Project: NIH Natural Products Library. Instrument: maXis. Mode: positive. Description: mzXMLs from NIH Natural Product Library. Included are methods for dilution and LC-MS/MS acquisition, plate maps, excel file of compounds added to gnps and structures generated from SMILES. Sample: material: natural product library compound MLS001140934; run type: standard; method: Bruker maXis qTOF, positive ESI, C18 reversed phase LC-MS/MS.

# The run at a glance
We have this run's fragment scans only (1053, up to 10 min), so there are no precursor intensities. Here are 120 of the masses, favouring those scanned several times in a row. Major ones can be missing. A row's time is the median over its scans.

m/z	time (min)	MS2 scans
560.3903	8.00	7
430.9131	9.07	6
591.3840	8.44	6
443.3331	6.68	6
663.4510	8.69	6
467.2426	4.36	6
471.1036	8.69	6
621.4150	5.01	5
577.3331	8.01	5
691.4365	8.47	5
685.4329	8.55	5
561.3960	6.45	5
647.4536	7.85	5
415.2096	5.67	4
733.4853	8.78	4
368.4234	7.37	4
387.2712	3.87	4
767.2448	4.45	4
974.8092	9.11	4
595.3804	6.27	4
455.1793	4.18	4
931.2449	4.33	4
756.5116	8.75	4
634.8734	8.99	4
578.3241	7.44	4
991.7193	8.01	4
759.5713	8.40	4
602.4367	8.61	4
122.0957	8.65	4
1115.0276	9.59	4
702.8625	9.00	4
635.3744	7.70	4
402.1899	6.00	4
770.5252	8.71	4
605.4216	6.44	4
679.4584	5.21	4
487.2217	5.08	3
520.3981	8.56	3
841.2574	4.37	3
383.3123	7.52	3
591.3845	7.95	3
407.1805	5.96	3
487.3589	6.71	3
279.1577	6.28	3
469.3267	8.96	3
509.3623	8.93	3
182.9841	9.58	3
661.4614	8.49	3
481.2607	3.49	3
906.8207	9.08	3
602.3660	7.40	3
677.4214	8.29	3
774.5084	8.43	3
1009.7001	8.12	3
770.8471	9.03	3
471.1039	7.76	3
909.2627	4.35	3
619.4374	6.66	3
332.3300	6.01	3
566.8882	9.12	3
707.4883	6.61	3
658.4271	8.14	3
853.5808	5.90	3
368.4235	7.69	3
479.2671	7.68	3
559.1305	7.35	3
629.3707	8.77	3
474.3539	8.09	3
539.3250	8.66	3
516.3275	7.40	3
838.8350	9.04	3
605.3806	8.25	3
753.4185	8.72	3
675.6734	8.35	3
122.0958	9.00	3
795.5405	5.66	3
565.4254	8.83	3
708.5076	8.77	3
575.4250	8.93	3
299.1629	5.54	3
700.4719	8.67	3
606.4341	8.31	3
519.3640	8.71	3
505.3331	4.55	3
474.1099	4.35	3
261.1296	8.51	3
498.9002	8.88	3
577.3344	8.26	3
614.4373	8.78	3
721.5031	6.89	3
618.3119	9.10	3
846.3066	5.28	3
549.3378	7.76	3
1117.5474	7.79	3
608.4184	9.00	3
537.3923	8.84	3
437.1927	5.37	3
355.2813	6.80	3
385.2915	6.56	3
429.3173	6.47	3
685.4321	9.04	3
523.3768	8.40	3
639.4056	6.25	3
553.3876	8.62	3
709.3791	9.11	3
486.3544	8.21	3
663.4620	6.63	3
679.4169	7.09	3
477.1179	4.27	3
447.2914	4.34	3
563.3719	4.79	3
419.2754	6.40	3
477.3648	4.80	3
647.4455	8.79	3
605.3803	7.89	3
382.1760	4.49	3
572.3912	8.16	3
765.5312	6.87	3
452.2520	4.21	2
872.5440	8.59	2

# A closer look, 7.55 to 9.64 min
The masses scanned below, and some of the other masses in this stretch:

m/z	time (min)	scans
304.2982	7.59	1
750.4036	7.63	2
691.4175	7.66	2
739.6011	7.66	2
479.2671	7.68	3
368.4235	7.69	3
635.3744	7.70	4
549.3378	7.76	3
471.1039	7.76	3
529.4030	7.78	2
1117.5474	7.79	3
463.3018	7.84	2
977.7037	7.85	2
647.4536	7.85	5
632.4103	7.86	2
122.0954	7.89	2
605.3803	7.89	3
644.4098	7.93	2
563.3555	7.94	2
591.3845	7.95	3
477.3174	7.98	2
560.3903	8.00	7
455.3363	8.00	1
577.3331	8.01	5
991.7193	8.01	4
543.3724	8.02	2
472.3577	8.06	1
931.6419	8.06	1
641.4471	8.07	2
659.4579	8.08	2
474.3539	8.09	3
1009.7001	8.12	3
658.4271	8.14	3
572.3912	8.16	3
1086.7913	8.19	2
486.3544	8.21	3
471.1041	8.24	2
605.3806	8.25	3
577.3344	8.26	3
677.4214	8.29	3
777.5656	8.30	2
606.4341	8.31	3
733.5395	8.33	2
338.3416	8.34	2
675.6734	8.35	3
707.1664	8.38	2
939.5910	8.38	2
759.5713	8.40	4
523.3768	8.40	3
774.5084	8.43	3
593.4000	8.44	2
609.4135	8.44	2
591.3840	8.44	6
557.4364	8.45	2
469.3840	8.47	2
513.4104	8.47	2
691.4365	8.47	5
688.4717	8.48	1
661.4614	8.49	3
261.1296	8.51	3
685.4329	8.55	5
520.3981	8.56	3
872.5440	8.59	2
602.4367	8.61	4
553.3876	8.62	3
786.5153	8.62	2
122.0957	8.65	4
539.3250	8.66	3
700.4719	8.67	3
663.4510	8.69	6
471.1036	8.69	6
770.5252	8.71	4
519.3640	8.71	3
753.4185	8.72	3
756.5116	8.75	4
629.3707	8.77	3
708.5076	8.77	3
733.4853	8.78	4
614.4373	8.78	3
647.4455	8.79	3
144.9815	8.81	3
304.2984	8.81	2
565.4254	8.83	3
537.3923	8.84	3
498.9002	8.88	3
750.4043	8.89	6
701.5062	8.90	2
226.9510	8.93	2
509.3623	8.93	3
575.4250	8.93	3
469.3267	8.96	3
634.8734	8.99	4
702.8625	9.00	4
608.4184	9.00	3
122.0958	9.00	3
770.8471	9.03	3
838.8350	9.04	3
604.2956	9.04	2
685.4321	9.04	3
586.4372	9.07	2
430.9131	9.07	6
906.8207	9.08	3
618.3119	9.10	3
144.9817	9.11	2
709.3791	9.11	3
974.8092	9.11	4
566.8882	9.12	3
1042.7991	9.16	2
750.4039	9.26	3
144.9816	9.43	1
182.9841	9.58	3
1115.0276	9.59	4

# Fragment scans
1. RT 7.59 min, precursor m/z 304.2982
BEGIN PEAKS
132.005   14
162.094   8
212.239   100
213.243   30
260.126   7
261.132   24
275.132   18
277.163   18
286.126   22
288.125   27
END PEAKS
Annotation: Best ion formula, uncertain: C21H38N+. Some main peaks are unassigned, so the spectrum may be mixed.

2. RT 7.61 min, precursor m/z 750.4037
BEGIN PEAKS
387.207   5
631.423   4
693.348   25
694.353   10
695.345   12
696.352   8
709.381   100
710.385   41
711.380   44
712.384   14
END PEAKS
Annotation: Formula candidates: C39H60NO13+, score 0.12. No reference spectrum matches.

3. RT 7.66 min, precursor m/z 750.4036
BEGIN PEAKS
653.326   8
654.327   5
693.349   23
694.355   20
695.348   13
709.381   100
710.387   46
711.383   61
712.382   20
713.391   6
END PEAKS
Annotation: Formula candidates: C37H61NNaO13+, score 0.10. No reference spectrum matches.

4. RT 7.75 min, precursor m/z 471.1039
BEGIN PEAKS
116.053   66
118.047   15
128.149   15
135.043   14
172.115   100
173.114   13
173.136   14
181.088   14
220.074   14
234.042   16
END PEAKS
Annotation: Formula candidates: C19H23N2O10S+, score 0.11. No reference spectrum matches.

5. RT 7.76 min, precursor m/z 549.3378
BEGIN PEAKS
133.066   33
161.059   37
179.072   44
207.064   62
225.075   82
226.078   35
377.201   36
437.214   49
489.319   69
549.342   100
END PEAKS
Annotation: Losses from the precursor: C2H4O2 to 489.319. No formula scored well. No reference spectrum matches.

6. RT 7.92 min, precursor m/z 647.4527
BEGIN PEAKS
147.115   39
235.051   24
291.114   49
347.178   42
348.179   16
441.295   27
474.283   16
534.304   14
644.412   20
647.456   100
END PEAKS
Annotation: Tentatively Irgafos 168, CC(C)(C)c1ccc(OP(Oc2ccc(C(C)(C)C)cc2C(C)(C)C)Oc2ccc(C(C)(C)C)cc2C(C)(C)C)c(C(C)(C)C)c1 (C42H63O3P, [M+H]+). This scan alone may not settle the call. Confidence 0.60.
Chance of each structure for C42H63O3P [M+H]+: 60% Irgafos 168, CC(C)(C)c1ccc(OP(Oc2ccc(C(C)(C)C)cc2C(C)(C)C)Oc2ccc(C(C)(C)C)cc2C(C)(C)C)c(C(C)(C)C)c1; 40% other
Peak assignments: 147.115: C11H15+; 235.051: C12H12O3P+; 647.456: C42H64O3P+ precursor

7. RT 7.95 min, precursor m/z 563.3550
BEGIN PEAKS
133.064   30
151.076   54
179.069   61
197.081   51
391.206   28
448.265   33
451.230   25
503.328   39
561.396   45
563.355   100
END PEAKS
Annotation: Best ion formula, uncertain: C30H52NaO8+. Confidence 0.63.
Peak assignments: 151.076: C9H11O2+; 391.206: C20H32NaO6+ loss of C10H20O2; 451.230: C22H36NaO8+ loss of C8H16; 563.355: C30H52NaO8+ precursor

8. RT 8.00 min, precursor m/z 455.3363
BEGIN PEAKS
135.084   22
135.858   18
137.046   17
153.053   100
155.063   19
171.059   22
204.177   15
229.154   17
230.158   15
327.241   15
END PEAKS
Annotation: Best ion formula, uncertain: C26H47O6+. This ion alone may not settle the call. Some main peaks are unassigned, so the spectrum may be mixed.

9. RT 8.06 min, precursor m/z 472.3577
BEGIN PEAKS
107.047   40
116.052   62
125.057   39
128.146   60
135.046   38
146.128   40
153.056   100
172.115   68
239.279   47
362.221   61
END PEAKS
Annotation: Best ion formula, uncertain: C26H50NO6+. This ion alone may not settle the call. Some main peaks are unassigned, so the spectrum may be mixed.

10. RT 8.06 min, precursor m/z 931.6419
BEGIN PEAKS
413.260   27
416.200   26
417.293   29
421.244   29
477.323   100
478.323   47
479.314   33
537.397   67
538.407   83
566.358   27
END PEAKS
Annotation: Best ion formula, uncertain: C52H92NaO12+. This ion alone may not settle the call. Confidence 0.62.

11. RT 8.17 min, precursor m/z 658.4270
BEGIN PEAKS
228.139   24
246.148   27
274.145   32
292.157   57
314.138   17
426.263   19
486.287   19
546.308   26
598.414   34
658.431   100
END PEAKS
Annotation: Losses from the precursor: C2H4O2 to 598.414. Formula candidates: C38H60NO8+, score 0.18. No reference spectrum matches.

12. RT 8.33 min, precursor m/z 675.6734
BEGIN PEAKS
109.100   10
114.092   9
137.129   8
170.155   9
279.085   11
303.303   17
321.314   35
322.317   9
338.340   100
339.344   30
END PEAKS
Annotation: The ion is C44H87N2O2+. Confidence 0.99. Class: Fatty Acyls.
Peak assignments: 109.100: C8H13+; 114.092: C6H12NO+; 170.155: C10H20NO+; 321.314: C22H41O+; 338.340: C22H44NO+

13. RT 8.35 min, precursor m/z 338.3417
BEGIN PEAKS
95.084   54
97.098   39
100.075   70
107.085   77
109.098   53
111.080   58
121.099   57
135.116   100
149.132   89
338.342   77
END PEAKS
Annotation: The ion is C22H44NO+. Confidence 0.93.
Peak assignments: 100.075: C5H10NO+; 107.085: C8H11+; 111.080: C7H11O+; 135.116: C10H15+; 149.132: C11H17+; 338.342: C22H44NO+ precursor

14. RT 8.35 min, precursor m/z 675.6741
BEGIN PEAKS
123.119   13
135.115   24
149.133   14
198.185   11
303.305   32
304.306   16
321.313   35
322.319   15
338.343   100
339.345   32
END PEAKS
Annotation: The ion is C44H87N2O2+. Confidence 0.99.
Peak assignments: 135.115: C10H15+; 149.133: C11H17+; 198.185: C12H24NO+; 321.313: C22H41O+; 338.343: C22H44NO+

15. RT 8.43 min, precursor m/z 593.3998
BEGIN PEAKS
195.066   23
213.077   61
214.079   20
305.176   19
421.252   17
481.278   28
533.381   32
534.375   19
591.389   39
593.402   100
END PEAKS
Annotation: Tentatively tris(2-ethylhexyl) 2-acetyloxypropane-1,2,3-tricarboxylate, CCCCC(CC)COC(=O)CC(CC(=O)OCC(CC)CCCC)(OC(C)=O)C(=O)OCC(CC)CCCC (C32H58O8, [M+Na]+). Confidence 0.53.
Chance of each structure for C32H58O8 [M+Na]+: 53% tris(2-ethylhexyl) 2-acetyloxypropane-1,2,3-tricarboxylate, CCCCC(CC)COC(=O)CC(CC(=O)OCC(CC)CCCC)(OC(C)=O)C(=O)OCC(CC)CCCC; 6% CC(=O)OC(CC(=O)OCCCCCC(C)C)(CC(=O)OCCCCCC(C)C)C(=O)OCCCCCC(C)C; 41% other
Peak assignments: 195.066: C10H11O4+; 213.077: C10H13O5+; 481.278: C24H42NaO8+ loss of C8H16; 533.381: C30H54NaO6+ loss of C2H4O2; 593.402: C32H58NaO8+ precursor

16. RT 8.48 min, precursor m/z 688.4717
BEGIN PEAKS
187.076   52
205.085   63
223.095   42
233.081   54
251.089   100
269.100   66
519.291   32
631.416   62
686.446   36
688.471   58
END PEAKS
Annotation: No formula scored well. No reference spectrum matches.

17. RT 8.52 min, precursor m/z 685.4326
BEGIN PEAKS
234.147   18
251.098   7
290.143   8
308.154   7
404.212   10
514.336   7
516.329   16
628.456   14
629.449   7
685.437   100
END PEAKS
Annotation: Best ion formula, uncertain: C42H63NaO4P+. This ion alone may not settle the call.

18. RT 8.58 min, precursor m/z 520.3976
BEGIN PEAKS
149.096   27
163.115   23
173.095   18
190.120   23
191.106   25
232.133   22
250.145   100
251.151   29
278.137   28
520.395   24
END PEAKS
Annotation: Formula candidates: C31H54NO5+, score 0.43. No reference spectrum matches.

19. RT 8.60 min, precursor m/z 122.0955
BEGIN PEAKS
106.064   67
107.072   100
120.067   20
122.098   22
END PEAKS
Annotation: Ion C8H12N+, likely [M+H]+ of C8H11N; structure open. Confidence 0.95.
Chance of each structure for C8H11N [M+H]+: 37% N,N-Dimethylaniline, CN(C)c1ccccc1; 13% 3,5-Xylidine, Cc1cc(C)cc(N)c1; 11% 3,4-Dimethylaniline, Cc1ccc(N)cc1C; 9% 2,4,6-Trimethylpyridine, Cc1cc(C)nc(C)c1; 30% other
Peak assignments: 106.064: C7H8N+ loss of CH4; 122.098: C8H12N+ precursor

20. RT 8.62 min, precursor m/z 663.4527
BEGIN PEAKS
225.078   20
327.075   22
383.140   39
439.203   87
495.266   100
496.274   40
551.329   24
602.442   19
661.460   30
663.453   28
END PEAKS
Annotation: The ion is C42H64O4P+. Confidence 0.98.
Chance of each structure for C42H63O4P [M+H]+: 18% Tris(2,4-di-tert-butylphenyl)phosphate, CC(C)(C)c1ccc(OP(=O)(Oc2ccc(C(C)(C)C)cc2C(C)(C)C)Oc2ccc(C(C)(C)C)cc2C(C)(C)C)c(C(C)(C)C)c1; 4% tris(2,6-ditert-butylphenyl) phosphate, CC(C)(C)c1cccc(C(C)(C)C)c1OP(=O)(Oc1c(C(C)(C)C)cccc1C(C)(C)C)Oc1c(C(C)(C)C)cccc1C(C)(C)C; 4% tris(2,5-ditert-butylphenyl) phosphate, CC(C)(C)c1ccc(C(C)(C)C)c(OP(=O)(Oc2cc(C(C)(C)C)ccc2C(C)(C)C)Oc2cc(C(C)(C)C)ccc2C(C)(C)C)c1; 74% other
Peak assignments: 327.075: C18H16O4P+; 383.140: C22H24O4P+; 439.203: C26H32O4P+; 495.266: C30H40O4P+ loss of C12H24; 551.329: C34H48O4P+ loss of C8H16; 663.453: C42H64O4P+ precursor

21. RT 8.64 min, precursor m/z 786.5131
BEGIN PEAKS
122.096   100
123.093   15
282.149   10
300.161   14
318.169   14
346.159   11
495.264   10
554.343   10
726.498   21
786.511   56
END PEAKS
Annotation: Losses from the precursor: C2H4O2 to 726.498. Low-mass fragments fit 123.093 C7H11N2+. No formula scored well. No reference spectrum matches.

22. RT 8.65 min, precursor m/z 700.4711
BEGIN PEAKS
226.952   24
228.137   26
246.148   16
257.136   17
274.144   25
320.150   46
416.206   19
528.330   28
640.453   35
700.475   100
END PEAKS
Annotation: Losses from the precursor: C2H4O2 to 640.453. No formula scored well. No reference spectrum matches.

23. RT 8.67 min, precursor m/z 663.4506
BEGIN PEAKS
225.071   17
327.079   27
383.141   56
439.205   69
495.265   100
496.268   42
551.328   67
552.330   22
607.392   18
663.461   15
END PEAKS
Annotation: Tentative: Tris(2,4-di-tert-butylphenyl)phosphate (C42H63O4P, [M+H]+), CC(C)(C)c1ccc(OP(=O)(Oc2ccc(C(C)(C)C)cc2C(C)(C)C)Oc2ccc(C(C)(C)C)cc2C(C)(C)C)c(C(C)(C)C)c1, or a close isomer.
Peak assignments: 383.141: C22H24O4P+; 439.205: C26H32O4P+; 495.265: C30H40O4P+ loss of C12H24; 551.328: C34H48O4P+ loss of C8H16; 607.392: C38H56O4P+ loss of C4H8; 663.461: C42H64O4P+ precursor

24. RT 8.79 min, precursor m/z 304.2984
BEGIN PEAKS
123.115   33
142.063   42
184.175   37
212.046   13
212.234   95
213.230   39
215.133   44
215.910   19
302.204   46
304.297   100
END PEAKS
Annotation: Best ion formula, uncertain: C21H38N+. Some main peaks are unassigned, so the spectrum may be mixed.

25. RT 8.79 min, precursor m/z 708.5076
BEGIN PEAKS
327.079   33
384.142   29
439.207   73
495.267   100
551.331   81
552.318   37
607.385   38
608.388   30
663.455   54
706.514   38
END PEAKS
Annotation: Losses from the precursor: C2H7N to 663.455. Formula candidates: C37H76NO7P2+, score 0.12. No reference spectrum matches.

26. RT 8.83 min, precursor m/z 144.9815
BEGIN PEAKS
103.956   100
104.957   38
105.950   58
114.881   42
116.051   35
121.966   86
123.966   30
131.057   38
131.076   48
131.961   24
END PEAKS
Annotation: Likely inorganic or metal-containing ion. This scan alone may not settle the call. Confidence 0.78.

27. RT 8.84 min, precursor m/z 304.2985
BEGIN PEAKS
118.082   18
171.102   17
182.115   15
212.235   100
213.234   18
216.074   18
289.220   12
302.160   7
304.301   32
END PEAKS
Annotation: The ion is C21H38N+. This scan alone may not settle the call.

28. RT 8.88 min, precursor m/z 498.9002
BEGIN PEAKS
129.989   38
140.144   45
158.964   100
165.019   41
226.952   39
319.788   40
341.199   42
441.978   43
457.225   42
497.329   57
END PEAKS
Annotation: Low-mass fragments fit 140.144 C9H18N+. No formula scored well. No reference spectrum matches.

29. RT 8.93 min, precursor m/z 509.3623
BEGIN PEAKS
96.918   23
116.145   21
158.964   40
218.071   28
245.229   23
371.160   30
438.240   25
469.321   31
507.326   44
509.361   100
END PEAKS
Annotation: Low-mass fragments fit 116.145 C7H18N+. No formula scored well. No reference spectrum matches.

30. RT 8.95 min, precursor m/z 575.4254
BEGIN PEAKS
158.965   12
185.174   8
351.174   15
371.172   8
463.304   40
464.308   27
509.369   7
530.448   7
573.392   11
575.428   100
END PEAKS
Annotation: No formula scored well. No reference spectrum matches.

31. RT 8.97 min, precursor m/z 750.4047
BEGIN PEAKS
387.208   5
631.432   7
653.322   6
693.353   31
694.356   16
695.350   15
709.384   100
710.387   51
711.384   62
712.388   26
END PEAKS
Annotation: Formula candidates: C39H60NO13+, score 0.22. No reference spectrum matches.

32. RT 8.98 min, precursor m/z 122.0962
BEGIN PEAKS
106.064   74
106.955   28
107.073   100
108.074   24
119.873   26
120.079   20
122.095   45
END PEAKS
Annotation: Tentatively N,N-Dimethylaniline, CN(C)c1ccccc1 (C8H11N, [M+H]+). Confidence 0.58.
Chance of each structure for C8H11N [M+H]+: 58% N,N-Dimethylaniline, CN(C)c1ccccc1; 5% 2,4,6-Trimethylpyridine, Cc1cc(C)nc(C)c1; 37% other
Peak assignments: 106.064: C7H8N+ loss of CH4; 122.095: C8H12N+ precursor

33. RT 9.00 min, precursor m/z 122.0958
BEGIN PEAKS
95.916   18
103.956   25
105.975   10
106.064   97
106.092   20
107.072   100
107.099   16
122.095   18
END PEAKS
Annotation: Ion C8H12N+, likely [M+H]+ of C8H11N; structure open. Confidence 0.96.
Chance of each structure for C8H11N [M+H]+: 35% N,N-Dimethylaniline, CN(C)c1ccccc1; 11% 2,4,6-Trimethylpyridine, Cc1cc(C)nc(C)c1; 54% other
Peak assignments: 106.064: C7H8N+ loss of CH4

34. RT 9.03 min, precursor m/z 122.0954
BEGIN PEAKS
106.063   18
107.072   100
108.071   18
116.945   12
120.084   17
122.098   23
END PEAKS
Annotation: Ion C8H12N+, likely [M+H]+ of C8H11N; structure open. This scan alone may not settle the call. Confidence 0.92.
Chance of each structure for C8H11N [M+H]+: 32% N,N-Dimethylaniline, CN(C)c1ccccc1; 10% 2,4,6-Trimethylpyridine, Cc1cc(C)nc(C)c1; 58% other

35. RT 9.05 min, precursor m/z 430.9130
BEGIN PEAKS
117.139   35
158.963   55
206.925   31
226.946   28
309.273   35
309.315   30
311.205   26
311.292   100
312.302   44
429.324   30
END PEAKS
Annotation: Low-mass fragments fit 117.139 C6H17N2+. No formula scored well. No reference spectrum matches.

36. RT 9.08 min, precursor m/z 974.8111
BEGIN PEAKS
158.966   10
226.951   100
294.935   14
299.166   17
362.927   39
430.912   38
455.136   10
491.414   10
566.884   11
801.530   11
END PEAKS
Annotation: Best ion formula, uncertain: C63H108NO6+. This scan alone may not settle the call. Some main peaks are unassigned, so the spectrum may be mixed.

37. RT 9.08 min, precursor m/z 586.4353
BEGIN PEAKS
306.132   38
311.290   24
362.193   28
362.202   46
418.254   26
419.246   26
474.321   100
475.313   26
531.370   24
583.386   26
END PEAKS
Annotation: No formula scored well. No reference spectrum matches.

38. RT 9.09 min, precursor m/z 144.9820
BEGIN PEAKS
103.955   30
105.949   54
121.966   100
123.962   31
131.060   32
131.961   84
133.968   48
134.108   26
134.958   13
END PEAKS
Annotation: Likely inorganic or metal-containing ion. Confidence 0.80.

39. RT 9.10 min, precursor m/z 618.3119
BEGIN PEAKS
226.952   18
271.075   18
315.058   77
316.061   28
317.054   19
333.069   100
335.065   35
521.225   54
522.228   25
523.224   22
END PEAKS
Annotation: Formula candidates: C29H48NO13+, score 0.20. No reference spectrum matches.

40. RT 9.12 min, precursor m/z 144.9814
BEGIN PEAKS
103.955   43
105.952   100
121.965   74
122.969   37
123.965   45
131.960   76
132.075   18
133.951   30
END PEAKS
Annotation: Likely inorganic or metal-containing ion. Confidence 0.80.

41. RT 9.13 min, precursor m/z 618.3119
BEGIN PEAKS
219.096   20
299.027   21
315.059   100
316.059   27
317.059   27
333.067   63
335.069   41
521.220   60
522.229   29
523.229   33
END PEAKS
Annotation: Formula candidates: C29H48NO13+, score 0.18. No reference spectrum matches.

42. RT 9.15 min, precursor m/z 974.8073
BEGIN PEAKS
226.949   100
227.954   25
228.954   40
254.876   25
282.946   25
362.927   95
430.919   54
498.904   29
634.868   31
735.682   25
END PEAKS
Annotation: Best ion formula, uncertain: C63H108NO6+. This scan alone may not settle the call. Some main peaks are unassigned, so the spectrum may be mixed.

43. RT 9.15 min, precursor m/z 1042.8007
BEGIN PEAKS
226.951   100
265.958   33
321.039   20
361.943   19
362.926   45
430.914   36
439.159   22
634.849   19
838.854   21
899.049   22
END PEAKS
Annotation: Best ion formula, uncertain: C64H109NNaO8+. This ion alone may not settle the call. Some main peaks are unassigned, so the spectrum may be mixed.

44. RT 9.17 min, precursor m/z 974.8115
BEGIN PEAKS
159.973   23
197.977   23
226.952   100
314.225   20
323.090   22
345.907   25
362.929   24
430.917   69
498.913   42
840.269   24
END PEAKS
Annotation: Best ion formula, uncertain: C63H108NO6+. Some main peaks are unassigned, so the spectrum may be mixed.

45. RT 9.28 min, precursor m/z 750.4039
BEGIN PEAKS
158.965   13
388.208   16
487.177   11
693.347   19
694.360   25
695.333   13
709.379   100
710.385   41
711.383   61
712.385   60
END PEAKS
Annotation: Formula candidates: C39H60NO13+, score 0.20. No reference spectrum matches.

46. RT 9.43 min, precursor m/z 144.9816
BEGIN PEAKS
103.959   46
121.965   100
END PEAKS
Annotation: The ion is C5H2N2NaS+. This scan alone may not settle the call. Some main peaks are unassigned, so the spectrum may be mixed.

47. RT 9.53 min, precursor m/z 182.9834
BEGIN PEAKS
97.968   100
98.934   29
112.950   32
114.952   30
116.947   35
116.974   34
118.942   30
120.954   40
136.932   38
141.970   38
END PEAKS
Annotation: Likely inorganic or metal-containing ion. This scan alone may not settle the call. Confidence 0.77.

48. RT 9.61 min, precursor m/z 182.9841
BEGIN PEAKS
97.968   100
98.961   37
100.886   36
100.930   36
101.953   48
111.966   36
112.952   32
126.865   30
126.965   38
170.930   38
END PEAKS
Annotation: Likely inorganic or metal-containing ion. This scan alone may not settle the call. Confidence 0.77.

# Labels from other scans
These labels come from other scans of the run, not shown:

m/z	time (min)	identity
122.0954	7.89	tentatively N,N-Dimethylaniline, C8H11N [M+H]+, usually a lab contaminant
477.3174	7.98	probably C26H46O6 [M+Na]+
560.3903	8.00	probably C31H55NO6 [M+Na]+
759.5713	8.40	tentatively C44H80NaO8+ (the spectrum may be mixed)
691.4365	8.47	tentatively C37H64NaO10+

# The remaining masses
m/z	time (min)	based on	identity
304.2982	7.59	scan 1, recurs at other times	tentatively C21H38N+ (the spectrum may be mixed) (perhaps background, or a peak's tail)
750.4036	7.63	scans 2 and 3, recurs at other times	unknown (perhaps background, or a peak's tail)
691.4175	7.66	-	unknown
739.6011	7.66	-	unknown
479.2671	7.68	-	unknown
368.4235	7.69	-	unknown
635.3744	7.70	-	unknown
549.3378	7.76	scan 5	unknown
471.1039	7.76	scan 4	unknown
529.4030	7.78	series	probably an ethoxylated polymer, one of a series 44.026 Da apart in neutral mass
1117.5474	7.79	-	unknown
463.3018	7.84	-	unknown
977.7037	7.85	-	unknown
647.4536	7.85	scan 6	tentatively Irgafos 168, C42H63O3P [M+H]+, usually a lab contaminant
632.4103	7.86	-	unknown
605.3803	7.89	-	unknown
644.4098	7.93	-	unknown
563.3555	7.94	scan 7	tentatively C30H52NaO8+
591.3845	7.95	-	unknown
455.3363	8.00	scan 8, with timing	probably [M+H]+ of the molecule that gives 477.3174 (C26H46O6)
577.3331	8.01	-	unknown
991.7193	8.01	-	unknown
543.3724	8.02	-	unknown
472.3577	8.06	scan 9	tentatively C26H50NO6+ (the spectrum may be mixed)
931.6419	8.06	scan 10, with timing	probably [2M+Na]+ of the molecule that gives 477.3174 (C26H46O6)
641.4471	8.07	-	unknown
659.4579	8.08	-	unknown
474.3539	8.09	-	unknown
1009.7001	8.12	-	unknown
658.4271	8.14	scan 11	unknown
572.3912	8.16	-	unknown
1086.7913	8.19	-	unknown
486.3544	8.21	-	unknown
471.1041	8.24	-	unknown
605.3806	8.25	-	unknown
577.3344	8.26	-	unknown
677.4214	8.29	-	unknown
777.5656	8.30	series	probably an ethoxylated polymer, one of a series 44.026 Da apart in neutral mass
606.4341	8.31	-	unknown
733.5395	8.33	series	probably an ethoxylated polymer, one of a series 44.026 Da apart in neutral mass
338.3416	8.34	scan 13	C22H44NO+
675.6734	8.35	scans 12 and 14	C44H87N2O2+
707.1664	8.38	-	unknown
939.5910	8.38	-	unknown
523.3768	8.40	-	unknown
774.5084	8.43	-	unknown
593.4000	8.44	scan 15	tentatively tris(2-ethylhexyl) 2-acetyloxypropane-1,2,3-tricarboxylate, C32H58O8 [M+Na]+, usually a lab contaminant
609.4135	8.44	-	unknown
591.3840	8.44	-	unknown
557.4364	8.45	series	probably an ethoxylated polymer, one of a series 44.026 Da apart in neutral mass
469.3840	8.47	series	probably an ethoxylated polymer, one of a series 44.026 Da apart in neutral mass
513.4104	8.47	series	probably an ethoxylated polymer, one of a series 44.026 Da apart in neutral mass
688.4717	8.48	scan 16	unknown
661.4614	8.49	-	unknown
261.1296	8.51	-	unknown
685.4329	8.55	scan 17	tentatively C42H63NaO4P+
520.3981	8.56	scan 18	unknown
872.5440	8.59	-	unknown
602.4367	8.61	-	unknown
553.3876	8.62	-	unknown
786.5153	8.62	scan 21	unknown
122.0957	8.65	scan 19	probably C8H11N [M+H]+
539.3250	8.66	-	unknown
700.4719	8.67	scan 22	unknown
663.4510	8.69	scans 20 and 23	tentatively Tris(2,4-di-tert-butylphenyl)phosphate or an isomer, C42H63O4P [M+H]+, usually a lab contaminant
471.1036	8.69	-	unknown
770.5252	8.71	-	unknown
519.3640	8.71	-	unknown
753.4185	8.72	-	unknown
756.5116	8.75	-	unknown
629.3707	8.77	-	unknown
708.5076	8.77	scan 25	unknown
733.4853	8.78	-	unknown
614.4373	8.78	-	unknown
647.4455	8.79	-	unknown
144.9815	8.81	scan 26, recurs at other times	probably an inorganic or metal-containing ion (perhaps background, or a peak's tail)
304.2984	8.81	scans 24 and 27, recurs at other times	tentatively C21H38N+ (the spectrum may be mixed) (perhaps background, or a peak's tail)
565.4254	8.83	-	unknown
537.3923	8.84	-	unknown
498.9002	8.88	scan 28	unknown
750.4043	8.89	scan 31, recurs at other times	unknown (perhaps background, or a peak's tail)
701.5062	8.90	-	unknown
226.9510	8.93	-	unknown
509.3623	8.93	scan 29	unknown
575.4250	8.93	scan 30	unknown
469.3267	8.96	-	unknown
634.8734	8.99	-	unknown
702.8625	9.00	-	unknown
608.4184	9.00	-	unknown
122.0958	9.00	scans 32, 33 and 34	tentatively N,N-Dimethylaniline, C8H11N [M+H]+, usually a lab contaminant
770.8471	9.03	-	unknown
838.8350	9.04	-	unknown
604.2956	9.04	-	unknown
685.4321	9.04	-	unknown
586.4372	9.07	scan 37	unknown
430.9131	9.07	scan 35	unknown
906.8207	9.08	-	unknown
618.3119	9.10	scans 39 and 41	unknown
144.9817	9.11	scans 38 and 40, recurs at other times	probably an inorganic or metal-containing ion (perhaps background, or a peak's tail)
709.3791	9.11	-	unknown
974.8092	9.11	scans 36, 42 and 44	tentatively C63H108NO6+ (the spectrum may be mixed)
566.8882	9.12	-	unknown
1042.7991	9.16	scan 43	tentatively C64H109NNaO8+ (the spectrum may be mixed)
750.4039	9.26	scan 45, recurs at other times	unknown (perhaps background, or a peak's tail)
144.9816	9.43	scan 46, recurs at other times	probably C5H2N2NaS+ (the spectrum may be mixed) (perhaps background, or a peak's tail)
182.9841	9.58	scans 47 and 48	probably an inorganic or metal-containing ion
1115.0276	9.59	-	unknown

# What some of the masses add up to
- At 7.98 min, 3 masses probably come from one molecule, C26H46O6: 477.3174 [M+Na]+, 455.3363 [M+H]+ and 931.6419 [2M+Na]+.